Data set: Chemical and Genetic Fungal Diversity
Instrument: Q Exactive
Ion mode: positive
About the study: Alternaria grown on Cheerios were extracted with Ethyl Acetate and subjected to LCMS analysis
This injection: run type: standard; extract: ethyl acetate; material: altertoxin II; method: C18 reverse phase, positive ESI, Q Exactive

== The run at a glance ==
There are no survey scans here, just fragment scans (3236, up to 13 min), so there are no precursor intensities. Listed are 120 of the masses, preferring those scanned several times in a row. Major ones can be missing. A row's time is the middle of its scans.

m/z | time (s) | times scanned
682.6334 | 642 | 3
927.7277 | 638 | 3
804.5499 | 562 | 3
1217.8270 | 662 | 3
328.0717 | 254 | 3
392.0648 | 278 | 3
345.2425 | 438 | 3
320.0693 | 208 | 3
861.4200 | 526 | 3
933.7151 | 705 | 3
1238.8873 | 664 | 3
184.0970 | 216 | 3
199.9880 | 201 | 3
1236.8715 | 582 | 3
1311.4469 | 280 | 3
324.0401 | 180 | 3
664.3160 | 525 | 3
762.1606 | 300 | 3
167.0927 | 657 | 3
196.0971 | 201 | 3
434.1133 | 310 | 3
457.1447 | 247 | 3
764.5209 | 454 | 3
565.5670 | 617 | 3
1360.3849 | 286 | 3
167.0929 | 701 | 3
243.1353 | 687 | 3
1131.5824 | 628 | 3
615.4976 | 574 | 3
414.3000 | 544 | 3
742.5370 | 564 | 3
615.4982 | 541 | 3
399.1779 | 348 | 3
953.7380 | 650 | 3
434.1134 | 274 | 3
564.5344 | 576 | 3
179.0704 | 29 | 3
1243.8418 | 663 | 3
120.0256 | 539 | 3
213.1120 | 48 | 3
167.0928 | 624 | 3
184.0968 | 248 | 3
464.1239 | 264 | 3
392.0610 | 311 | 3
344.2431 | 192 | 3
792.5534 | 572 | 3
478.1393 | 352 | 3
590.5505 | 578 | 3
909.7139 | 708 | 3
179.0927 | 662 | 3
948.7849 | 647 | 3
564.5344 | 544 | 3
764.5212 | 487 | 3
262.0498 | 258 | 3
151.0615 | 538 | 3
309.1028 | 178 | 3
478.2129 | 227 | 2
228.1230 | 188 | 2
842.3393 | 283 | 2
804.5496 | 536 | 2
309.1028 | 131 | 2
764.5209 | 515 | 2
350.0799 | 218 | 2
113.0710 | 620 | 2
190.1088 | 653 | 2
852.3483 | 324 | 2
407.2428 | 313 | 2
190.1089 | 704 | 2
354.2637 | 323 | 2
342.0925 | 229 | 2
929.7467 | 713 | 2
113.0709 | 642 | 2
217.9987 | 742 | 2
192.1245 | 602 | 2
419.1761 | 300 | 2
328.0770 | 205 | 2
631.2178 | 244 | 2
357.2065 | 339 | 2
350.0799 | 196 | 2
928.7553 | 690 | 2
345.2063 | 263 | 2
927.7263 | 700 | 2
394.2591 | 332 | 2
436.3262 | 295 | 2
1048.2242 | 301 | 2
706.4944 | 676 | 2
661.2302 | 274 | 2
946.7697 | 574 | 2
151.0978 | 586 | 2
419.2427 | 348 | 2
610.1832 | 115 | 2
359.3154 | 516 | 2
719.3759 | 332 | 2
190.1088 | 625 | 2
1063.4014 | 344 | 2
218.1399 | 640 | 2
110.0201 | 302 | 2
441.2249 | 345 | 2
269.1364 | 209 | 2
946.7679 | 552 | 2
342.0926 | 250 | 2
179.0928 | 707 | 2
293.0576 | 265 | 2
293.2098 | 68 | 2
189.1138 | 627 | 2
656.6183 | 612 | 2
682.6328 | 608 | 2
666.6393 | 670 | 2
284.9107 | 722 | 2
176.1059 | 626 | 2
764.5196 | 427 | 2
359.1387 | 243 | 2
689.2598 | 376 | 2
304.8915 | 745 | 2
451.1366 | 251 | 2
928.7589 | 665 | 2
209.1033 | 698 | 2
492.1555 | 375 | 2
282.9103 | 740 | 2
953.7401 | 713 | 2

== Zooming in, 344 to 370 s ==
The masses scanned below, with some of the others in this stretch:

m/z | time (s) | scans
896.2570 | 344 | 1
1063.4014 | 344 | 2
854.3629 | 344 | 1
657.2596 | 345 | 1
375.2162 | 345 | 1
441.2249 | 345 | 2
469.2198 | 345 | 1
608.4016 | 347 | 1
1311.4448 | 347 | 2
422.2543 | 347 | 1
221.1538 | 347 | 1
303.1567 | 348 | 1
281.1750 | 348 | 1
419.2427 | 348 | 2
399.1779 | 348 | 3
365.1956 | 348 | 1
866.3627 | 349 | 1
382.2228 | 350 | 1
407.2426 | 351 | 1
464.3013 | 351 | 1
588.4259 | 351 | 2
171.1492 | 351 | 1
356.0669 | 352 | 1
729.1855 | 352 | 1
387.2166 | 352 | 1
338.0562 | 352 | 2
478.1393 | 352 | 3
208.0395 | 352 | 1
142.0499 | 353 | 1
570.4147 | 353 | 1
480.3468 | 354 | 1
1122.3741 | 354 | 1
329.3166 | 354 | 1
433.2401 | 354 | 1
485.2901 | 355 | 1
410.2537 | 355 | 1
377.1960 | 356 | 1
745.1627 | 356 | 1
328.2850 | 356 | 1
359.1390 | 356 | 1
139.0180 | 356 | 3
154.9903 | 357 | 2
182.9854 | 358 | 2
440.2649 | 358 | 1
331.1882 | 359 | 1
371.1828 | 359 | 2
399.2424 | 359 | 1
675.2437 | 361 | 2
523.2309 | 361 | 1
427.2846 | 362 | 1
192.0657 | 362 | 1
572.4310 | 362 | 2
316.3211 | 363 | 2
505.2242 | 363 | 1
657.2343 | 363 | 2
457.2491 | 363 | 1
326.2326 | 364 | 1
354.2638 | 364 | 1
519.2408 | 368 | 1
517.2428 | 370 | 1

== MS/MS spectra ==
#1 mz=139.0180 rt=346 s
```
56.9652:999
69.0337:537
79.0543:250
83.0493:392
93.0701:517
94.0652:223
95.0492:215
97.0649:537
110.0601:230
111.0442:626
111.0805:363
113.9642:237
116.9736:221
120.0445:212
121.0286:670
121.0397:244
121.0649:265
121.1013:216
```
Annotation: Likely calcium adduct ion: CaC4H7N2O+. This scan alone may not settle the call. Estimated probability 0.77.

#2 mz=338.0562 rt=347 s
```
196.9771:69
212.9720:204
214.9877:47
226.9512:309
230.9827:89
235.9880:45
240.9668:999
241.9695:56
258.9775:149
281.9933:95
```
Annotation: Likely inorganic or metal-containing ion. Estimated probability 0.80.

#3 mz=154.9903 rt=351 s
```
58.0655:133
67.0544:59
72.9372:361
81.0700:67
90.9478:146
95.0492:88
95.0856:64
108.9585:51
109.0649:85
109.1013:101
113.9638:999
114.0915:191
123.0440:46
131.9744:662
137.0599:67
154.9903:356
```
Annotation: Likely iron adduct ion: FeC4H7N2O+. Estimated probability 0.93.

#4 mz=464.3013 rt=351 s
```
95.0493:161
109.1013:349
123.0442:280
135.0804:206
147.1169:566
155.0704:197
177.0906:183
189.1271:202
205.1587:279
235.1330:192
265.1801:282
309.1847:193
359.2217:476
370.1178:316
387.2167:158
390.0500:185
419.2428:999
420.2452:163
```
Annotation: Ion C26H42NO6+, likely [M+NH4]+ of C26H38O6; structure open. Estimated probability 0.82.
Fragment ions:
m/z 419.2428 C24H35O6+ (C2H7N lost)
m/z 387.2167 C23H31O5+
m/z 359.2217 C22H31O4+ (C4H11NO2 lost)
m/z 265.1801 C16H25O3+ (C10H17NO3 lost)
m/z 235.1330 C14H19O3+
m/z 205.1587 C14H21O+
m/z 189.1271 C13H17O+
m/z 177.0906 C11H13O2+
m/z 155.0704 C8H11O3+
m/z 147.1169 C11H15+
m/z 135.0804 C9H11O+
m/z 123.0442 C7H7O2+
m/z 109.1013 C8H13+
m/z 95.0493 C6H7O+

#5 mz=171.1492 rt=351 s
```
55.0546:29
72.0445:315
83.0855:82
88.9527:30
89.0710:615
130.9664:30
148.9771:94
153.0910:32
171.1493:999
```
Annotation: [M+H]+ of C9H18N2O; best candidate, uncertain: 3-Cyclohexyl-1,1-dimethylurea, CN(C)C(=O)NC1CCCCC1. Estimated probability 0.63.
Fragment ions:
m/z 171.1493 C9H19N2O+ precursor
m/z 89.0710 C3H9N2O+ (C6H10 lost)
m/z 83.0855 C6H11+ (C3H8N2O lost)
m/z 72.0445 C3H6NO+ (C6H13N lost)
m/z 55.0546 C4H7+ (C5H12N2O lost)
Structure candidates for C9H18N2O [M+H]+, most likely first:
0.63 3-Cyclohexyl-1,1-dimethylurea, CN(C)C(=O)NC1CCCCC1
0.37 none of these

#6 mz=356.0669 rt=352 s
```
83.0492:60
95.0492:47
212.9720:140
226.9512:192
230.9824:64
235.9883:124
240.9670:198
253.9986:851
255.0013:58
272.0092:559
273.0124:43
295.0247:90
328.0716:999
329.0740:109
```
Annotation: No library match. No formula scored well. Precursor loses CO to 328.0716. Low-mass fragments fit 83.0492 C5H7O+.

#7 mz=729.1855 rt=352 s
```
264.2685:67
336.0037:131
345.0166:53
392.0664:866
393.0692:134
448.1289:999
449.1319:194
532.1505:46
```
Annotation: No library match. Tentative formulas, best first: C25H38N4O19P+ 0.11.

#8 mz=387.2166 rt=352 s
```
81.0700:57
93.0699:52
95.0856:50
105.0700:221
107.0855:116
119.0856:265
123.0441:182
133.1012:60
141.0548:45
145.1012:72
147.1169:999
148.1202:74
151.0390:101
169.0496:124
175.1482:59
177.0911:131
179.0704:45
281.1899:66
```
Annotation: Best ion formula, uncertain: C23H31O5+. Estimated probability 0.77.
Fragment ions:
m/z 281.1899 C20H25O+ (C3H6O4 lost)
m/z 179.0704 C10H11O3+
m/z 177.0911 C11H13O2+
m/z 175.1482 C13H19+
m/z 169.0496 C8H9O4+
m/z 151.0390 C8H7O3+
m/z 147.1169 C11H15+
m/z 145.1012 C11H13+
m/z 141.0548 C7H9O3+
m/z 133.1012 C10H13+
m/z 123.0441 C7H7O2+
m/z 119.0856 C9H11+
m/z 107.0855 C8H11+
m/z 105.0700 C8H9+
m/z 95.0856 C7H11+
m/z 93.0699 C7H9+
m/z 81.0700 C6H9+

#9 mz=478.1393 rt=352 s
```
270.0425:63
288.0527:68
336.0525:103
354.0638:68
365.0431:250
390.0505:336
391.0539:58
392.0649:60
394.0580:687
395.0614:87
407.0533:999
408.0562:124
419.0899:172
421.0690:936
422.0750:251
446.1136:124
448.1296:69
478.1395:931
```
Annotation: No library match. Tentative formulas, best first: C28H20N3O5+ 0.48. Precursor loses CH4O to 446.1136.

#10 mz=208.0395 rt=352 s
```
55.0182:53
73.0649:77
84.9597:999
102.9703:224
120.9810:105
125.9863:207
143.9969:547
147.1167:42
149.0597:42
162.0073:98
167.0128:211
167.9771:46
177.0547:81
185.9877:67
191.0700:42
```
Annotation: Likely calcium adduct ion: CaC7H10N3O2+. Estimated probability 0.63.

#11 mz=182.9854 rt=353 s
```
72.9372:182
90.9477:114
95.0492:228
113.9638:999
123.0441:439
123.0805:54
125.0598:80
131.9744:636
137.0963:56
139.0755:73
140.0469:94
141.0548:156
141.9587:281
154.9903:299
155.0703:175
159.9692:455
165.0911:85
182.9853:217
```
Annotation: Likely iron adduct ion: FeC5H7N2O2+. Estimated probability 0.88.

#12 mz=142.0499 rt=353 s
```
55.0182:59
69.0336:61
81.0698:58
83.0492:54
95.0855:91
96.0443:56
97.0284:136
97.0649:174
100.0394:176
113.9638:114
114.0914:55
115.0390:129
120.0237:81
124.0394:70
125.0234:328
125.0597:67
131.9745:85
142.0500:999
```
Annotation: Ion formula C6H8NO3+; adduct and structure open. This scan alone may not settle the call. Estimated probability 0.90.
Fragment ions:
m/z 142.0500 C6H8NO3+ precursor
m/z 125.0234 C6H5O3+ (NH3 lost)
m/z 124.0394 C6H6NO2+ (H2O lost)
m/z 115.0390 C5H7O3+ (HCN lost)
m/z 100.0394 C4H6NO2+ (C2H2O lost)
m/z 97.0284 C5H5O2+ (CH3NO lost)
m/z 96.0443 C5H6NO+ (CH2O2 lost)
m/z 83.0492 C5H7O+ (CHNO2 lost)
m/z 69.0336 C4H5O+ (C2H3NO2 lost)
m/z 55.0182 C3H3O+ (C3H5NO2 lost)

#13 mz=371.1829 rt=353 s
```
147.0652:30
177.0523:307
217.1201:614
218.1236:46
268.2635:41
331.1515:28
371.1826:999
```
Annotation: Ion C20H28NaO5+, likely [M+Na]+ of C20H28O5; structure open. Estimated probability 0.89.
Fragment ions:
m/z 371.1826 C20H28NaO5+ precursor
m/z 331.1515 C17H24NaO5+ (C3H4 lost)
m/z 217.1201 C12H18NaO2+ (C8H10O3 lost)
m/z 177.0523 C8H10NaO3+ (C12H18O2 lost)
m/z 147.0652 C6H11O4+

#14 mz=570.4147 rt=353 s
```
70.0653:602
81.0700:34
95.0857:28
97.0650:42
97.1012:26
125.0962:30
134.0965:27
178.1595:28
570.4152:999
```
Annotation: Best ion formula, uncertain: C35H56NO5+. Another ion of the same compound would help confirm this. Estimated probability 0.65.
Fragment ions:
m/z 570.4152 C35H56NO5+ precursor
m/z 178.1595 C12H20N+
m/z 134.0965 C9H12N+
m/z 125.0962 C8H13O+
m/z 97.1012 C7H13+
m/z 97.0650 C6H9O+
m/z 95.0857 C7H11+
m/z 81.0700 C6H9+
m/z 70.0653 C4H8N+

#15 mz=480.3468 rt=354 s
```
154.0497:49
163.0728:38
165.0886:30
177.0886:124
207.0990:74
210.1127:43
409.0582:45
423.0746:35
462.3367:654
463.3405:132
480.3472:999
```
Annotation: Best ion formula, uncertain: C31H46NO3+. Estimated probability 0.57.
Fragment ions:
m/z 480.3472 C31H46NO3+ precursor
m/z 462.3367 C31H44NO2+ (H2O lost)
m/z 210.1127 C11H16NO3+
m/z 154.0497 C7H8NO3+

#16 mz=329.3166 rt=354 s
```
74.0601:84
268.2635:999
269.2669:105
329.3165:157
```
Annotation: Ion C19H41N2O2+, likely [M+H]+ of C19H40N2O2; structure open. Estimated probability 0.91.
Fragment ions:
m/z 329.3165 C19H41N2O2+ precursor
m/z 268.2635 C17H34NO+ (C2H7NO lost)
m/z 74.0601 C3H8NO+
Structure candidates for C19H40N2O2 [M+H]+, most likely first:
0.46 N,N-dimethyl-3-(tetradecanoylamino)propan-1-amine oxide, CCCCCCCCCCCCCC(=O)NCCC[N+](C)(C)[O-]
0.54 none of these

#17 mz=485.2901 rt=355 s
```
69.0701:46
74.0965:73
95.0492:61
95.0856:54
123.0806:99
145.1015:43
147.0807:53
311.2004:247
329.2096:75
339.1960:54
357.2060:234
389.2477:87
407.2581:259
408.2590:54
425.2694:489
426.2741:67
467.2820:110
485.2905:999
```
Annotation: Best ion formula, uncertain: C29H41O6+. Estimated probability 0.77.
Fragment ions:
m/z 485.2905 C29H41O6+ precursor
m/z 425.2694 C27H37O4+ (C2H4O2 lost)
m/z 407.2581 C27H35O3+ (C2H6O3 lost)
m/z 389.2477 C27H33O2+
m/z 357.2060 C22H29O4+ (C7H12O2 lost)
m/z 339.1960 C22H27O3+ (C7H14O3 lost)
m/z 311.2004 C21H27O2+ (C8H14O4 lost)
m/z 147.0807 C10H11O+
m/z 145.1015 C11H13+
m/z 123.0806 C8H11O+
m/z 95.0856 C7H11+
m/z 95.0492 C6H7O+
m/z 69.0701 C5H9+

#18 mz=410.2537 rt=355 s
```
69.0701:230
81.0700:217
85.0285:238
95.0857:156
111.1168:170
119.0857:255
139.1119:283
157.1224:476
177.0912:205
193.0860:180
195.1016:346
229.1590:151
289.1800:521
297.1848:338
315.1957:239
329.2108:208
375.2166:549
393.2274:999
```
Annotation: Ion C22H36NO6+, likely [M+NH4]+ of C22H32O6; structure open. Estimated probability 0.98.
Fragment ions:
m/z 393.2274 C22H33O6+ (NH3 lost)
m/z 375.2166 C22H31O5+ (H2O + NH3 lost)
m/z 329.2108 C21H29O3+
m/z 315.1957 C20H27O3+
m/z 297.1848 C20H25O2+
m/z 289.1800 C18H25O3+ (C4H11NO3 lost)
m/z 229.1590 C16H21O+ (C6H15NO5 lost)
m/z 195.1016 C11H15O3+
m/z 193.0860 C11H13O3+
m/z 177.0912 C11H13O2+
m/z 157.1224 C9H17O2+
m/z 139.1119 C9H15O+
m/z 119.0857 C9H11+
m/z 111.1168 C8H15+
m/z 95.0857 C7H11+
m/z 85.0285 C4H5O2+
m/z 81.0700 C6H9+
m/z 69.0701 C5H9+

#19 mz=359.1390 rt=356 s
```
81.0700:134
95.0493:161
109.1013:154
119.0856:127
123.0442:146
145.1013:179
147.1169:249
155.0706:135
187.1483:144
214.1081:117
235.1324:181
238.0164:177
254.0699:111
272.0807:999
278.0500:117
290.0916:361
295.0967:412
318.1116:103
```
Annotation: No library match. No formula scored well. Low-mass fragments fit 155.0706 C8H11O3+, 147.1169 C11H15+, 145.1013 C11H13+, 123.0442 C7H7O2+, 119.0856 C9H11+, 109.1013 C8H13+, 95.0493 C6H7O+, 81.0700 C6H9+.

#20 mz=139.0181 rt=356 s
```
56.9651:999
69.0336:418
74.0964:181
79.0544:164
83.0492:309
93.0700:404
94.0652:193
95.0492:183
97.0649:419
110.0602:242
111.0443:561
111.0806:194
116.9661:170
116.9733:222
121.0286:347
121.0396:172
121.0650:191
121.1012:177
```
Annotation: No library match. No formula scored well.

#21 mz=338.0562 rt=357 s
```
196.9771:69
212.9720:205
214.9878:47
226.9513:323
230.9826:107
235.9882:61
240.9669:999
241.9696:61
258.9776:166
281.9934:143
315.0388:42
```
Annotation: Likely inorganic or metal-containing ion. Estimated probability 0.80.

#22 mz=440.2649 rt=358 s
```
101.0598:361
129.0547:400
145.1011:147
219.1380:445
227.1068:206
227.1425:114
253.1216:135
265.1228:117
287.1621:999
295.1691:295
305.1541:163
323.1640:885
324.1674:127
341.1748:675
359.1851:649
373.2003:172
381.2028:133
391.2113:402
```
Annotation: Ion C23H38NO7+, likely [M+NH4]+ of C23H34O7; structure open. Estimated probability 0.96.
Fragment ions:
m/z 391.2113 C22H31O6+
m/z 373.2003 C22H29O5+
m/z 359.1851 C21H27O5+
m/z 341.1748 C21H25O4+
m/z 323.1640 C21H23O3+
m/z 295.1691 C20H23O2+
m/z 227.1425 C16H19O+
m/z 227.1068 C15H15O2+
m/z 219.1380 C14H19O2+
m/z 145.1011 C11H13+
m/z 129.0547 C6H9O3+
m/z 101.0598 C5H9O2+

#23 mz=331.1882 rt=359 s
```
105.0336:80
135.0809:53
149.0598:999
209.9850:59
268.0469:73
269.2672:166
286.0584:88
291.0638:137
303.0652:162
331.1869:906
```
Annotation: Best ion formula, uncertain: C18H28NaO4+. Estimated probability 0.86.
Fragment ions:
m/z 331.1869 C18H28NaO4+ precursor
m/z 149.0598 C9H9O2+ (C9H19NaO2 lost)
m/z 135.0809 C9H11O+ (C9H17NaO3 lost)
m/z 105.0336 C7H5O+
Structure candidates for C18H28O4 [M+Na]+, most likely first:
0.07 5-O-Methylembelin, CCCCCCCCCCCC1=C(O)C(=O)C=C(OC)C1=O
0.04 2-(2-heptoxyethoxy)ethyl benzoate, CCCCCCCOCCOCCOC(=O)c1ccccc1
0.89 none of these

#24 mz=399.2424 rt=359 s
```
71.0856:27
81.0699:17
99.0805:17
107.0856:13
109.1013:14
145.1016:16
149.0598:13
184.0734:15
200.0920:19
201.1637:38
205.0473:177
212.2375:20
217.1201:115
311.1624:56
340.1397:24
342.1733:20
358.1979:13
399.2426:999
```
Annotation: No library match. No formula scored well. Low-mass fragments fit 145.1016 C11H13+, 109.1013 C8H13+, 107.0856 C8H11+, 99.0805 C6H11O+, 81.0699 C6H9+, 71.0856 C5H11+.

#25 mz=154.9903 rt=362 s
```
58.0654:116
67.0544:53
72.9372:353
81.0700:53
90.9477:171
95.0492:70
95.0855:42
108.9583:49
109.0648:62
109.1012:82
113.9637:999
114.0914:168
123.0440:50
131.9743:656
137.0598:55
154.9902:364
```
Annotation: Likely inorganic or metal-containing ion. Estimated probability 0.80.

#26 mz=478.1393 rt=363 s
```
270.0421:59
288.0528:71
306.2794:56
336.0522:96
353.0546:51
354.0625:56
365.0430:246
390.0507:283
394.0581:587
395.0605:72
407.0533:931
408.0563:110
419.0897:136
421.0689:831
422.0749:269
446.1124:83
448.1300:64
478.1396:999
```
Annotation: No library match. Tentative formulas, best first: C28H20N3O5+ 0.27.

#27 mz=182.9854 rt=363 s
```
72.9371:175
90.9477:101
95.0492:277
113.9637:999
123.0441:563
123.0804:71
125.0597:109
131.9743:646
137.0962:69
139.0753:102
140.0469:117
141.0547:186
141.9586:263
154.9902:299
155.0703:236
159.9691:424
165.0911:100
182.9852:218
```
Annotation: Likely iron adduct ion: FeC5H7N2O2+. Estimated probability 0.88.

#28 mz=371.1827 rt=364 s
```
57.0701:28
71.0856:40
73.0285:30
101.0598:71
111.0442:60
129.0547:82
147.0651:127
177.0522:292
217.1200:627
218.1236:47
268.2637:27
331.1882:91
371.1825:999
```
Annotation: Ion C20H28NaO5+, likely [M+Na]+ of C20H28O5; structure open. Estimated probability 0.83.
Fragment ions:
m/z 371.1825 C20H28NaO5+ precursor
m/z 217.1200 C12H18NaO2+ (C8H10O3 lost)
m/z 177.0522 C8H10NaO3+ (C12H18O2 lost)
m/z 147.0651 C6H11O4+
m/z 129.0547 C6H9O3+
m/z 111.0442 C6H7O2+
m/z 101.0598 C5H9O2+
m/z 73.0285 C3H5O2+
m/z 71.0856 C5H11+
m/z 57.0701 C4H9+
Structure candidates for C20H28O5 [M+Na]+, most likely first:
0.44 CC(=CC1CC(C)=CC(=O)O1)CCCC(C)(O)C1=CC(=O)C(C)(C)O1
0.04 CC1CC2OC(=O)C3(C)CCCC(C)(C23)C12CC(=O)C1(CCOC1)O2
0.52 none of these

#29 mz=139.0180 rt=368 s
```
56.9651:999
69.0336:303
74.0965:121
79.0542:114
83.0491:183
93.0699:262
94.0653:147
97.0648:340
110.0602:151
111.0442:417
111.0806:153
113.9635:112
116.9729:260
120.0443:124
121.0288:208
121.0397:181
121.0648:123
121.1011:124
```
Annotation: Likely calcium adduct ion: CaC4H7N2O+. This scan alone may not settle the call. Estimated probability 0.77.

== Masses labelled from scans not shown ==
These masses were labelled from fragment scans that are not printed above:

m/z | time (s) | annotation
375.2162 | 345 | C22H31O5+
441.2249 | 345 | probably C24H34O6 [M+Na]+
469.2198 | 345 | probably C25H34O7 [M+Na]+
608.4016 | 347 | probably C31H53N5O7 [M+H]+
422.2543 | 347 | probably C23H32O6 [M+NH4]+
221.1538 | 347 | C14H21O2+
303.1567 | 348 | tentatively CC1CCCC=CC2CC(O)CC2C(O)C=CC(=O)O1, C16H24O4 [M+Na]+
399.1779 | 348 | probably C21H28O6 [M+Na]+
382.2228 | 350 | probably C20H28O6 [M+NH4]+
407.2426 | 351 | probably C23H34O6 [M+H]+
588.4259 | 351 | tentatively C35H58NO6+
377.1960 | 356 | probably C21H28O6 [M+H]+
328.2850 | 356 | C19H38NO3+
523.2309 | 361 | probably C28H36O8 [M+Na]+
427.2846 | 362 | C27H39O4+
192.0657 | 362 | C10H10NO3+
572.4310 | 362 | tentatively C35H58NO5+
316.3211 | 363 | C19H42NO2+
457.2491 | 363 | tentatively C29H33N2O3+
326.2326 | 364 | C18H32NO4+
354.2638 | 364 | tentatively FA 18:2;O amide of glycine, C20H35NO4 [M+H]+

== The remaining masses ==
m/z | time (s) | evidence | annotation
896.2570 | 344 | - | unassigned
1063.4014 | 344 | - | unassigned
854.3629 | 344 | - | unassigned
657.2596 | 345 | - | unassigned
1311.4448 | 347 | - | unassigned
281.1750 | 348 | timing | probably [M+H]+ of the molecule that gives 303.1567 (tentatively CC1CCCC=CC2CC(O)CC2C(O)C=CC(=O)O1)
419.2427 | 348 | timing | probably [M+H]+ of the molecule that gives 441.2249 (C24H34O6)
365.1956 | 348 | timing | probably [M+H]+ of the molecule that gives 382.2228 (C20H28O6)
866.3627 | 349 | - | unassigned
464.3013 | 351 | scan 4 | probably C26H38O6 [M+NH4]+
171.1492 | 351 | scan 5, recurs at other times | tentatively 3-Cyclohexyl-1,1-dimethylurea, C9H18N2O [M+H]+ (perhaps background, or a peak's tail)
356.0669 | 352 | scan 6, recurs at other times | unassigned (perhaps background, or a peak's tail)
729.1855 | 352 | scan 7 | unassigned
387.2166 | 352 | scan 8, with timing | probably [M+H-H2O]+ of the molecule that gives 422.2543 (C23H32O6)
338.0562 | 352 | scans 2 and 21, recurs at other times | probably an inorganic or metal-containing ion (perhaps background, or a peak's tail)
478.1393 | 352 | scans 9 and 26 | unassigned
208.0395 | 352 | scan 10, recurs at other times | probably a calcium adduct ion (perhaps background, or a peak's tail)
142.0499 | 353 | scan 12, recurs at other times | probably C6H8NO3+ (perhaps background, or a peak's tail)
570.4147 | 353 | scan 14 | tentatively C35H56NO5+
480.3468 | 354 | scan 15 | tentatively C31H46NO3+
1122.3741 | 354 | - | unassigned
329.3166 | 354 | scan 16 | probably C19H40N2O2 [M+H]+
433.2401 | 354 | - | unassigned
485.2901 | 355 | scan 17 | tentatively C29H41O6+
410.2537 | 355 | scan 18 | probably C22H32O6 [M+NH4]+
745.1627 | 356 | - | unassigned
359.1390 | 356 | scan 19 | unassigned
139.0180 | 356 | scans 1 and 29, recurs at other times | probably a calcium adduct ion (perhaps background, or a peak's tail)
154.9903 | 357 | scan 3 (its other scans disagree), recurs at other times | probably an iron adduct ion (perhaps background, or a peak's tail)
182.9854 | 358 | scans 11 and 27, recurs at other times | probably an iron adduct ion (perhaps background, or a peak's tail)
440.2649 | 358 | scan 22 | probably C23H34O7 [M+NH4]+
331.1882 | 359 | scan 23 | tentatively C18H28NaO4+
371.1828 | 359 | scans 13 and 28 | probably C20H28O5 [M+Na]+
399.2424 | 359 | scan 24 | unassigned
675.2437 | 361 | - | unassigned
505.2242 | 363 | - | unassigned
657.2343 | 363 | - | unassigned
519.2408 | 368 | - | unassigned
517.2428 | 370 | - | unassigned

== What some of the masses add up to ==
- At 345 s, 2 masses probably come from one molecule, C24H34O6: 441.2249 [M+Na]+ and 419.2427 [M+H]+.
- At 347 s, 2 masses probably come from one molecule, C23H32O6: 422.2543 [M+NH4]+ and 387.2166 [M+H-H2O]+.
- At 348 s, 2 masses probably come from one molecule, tentatively CC1CCCC=CC2CC(O)CC2C(O)C=CC(=O)O1 (C16H24O4): 303.1567 [M+Na]+ and 281.1750 [M+H]+.
- At 350 s, 2 masses probably come from one molecule, C20H28O6: 382.2228 [M+NH4]+ and 365.1956 [M+H]+.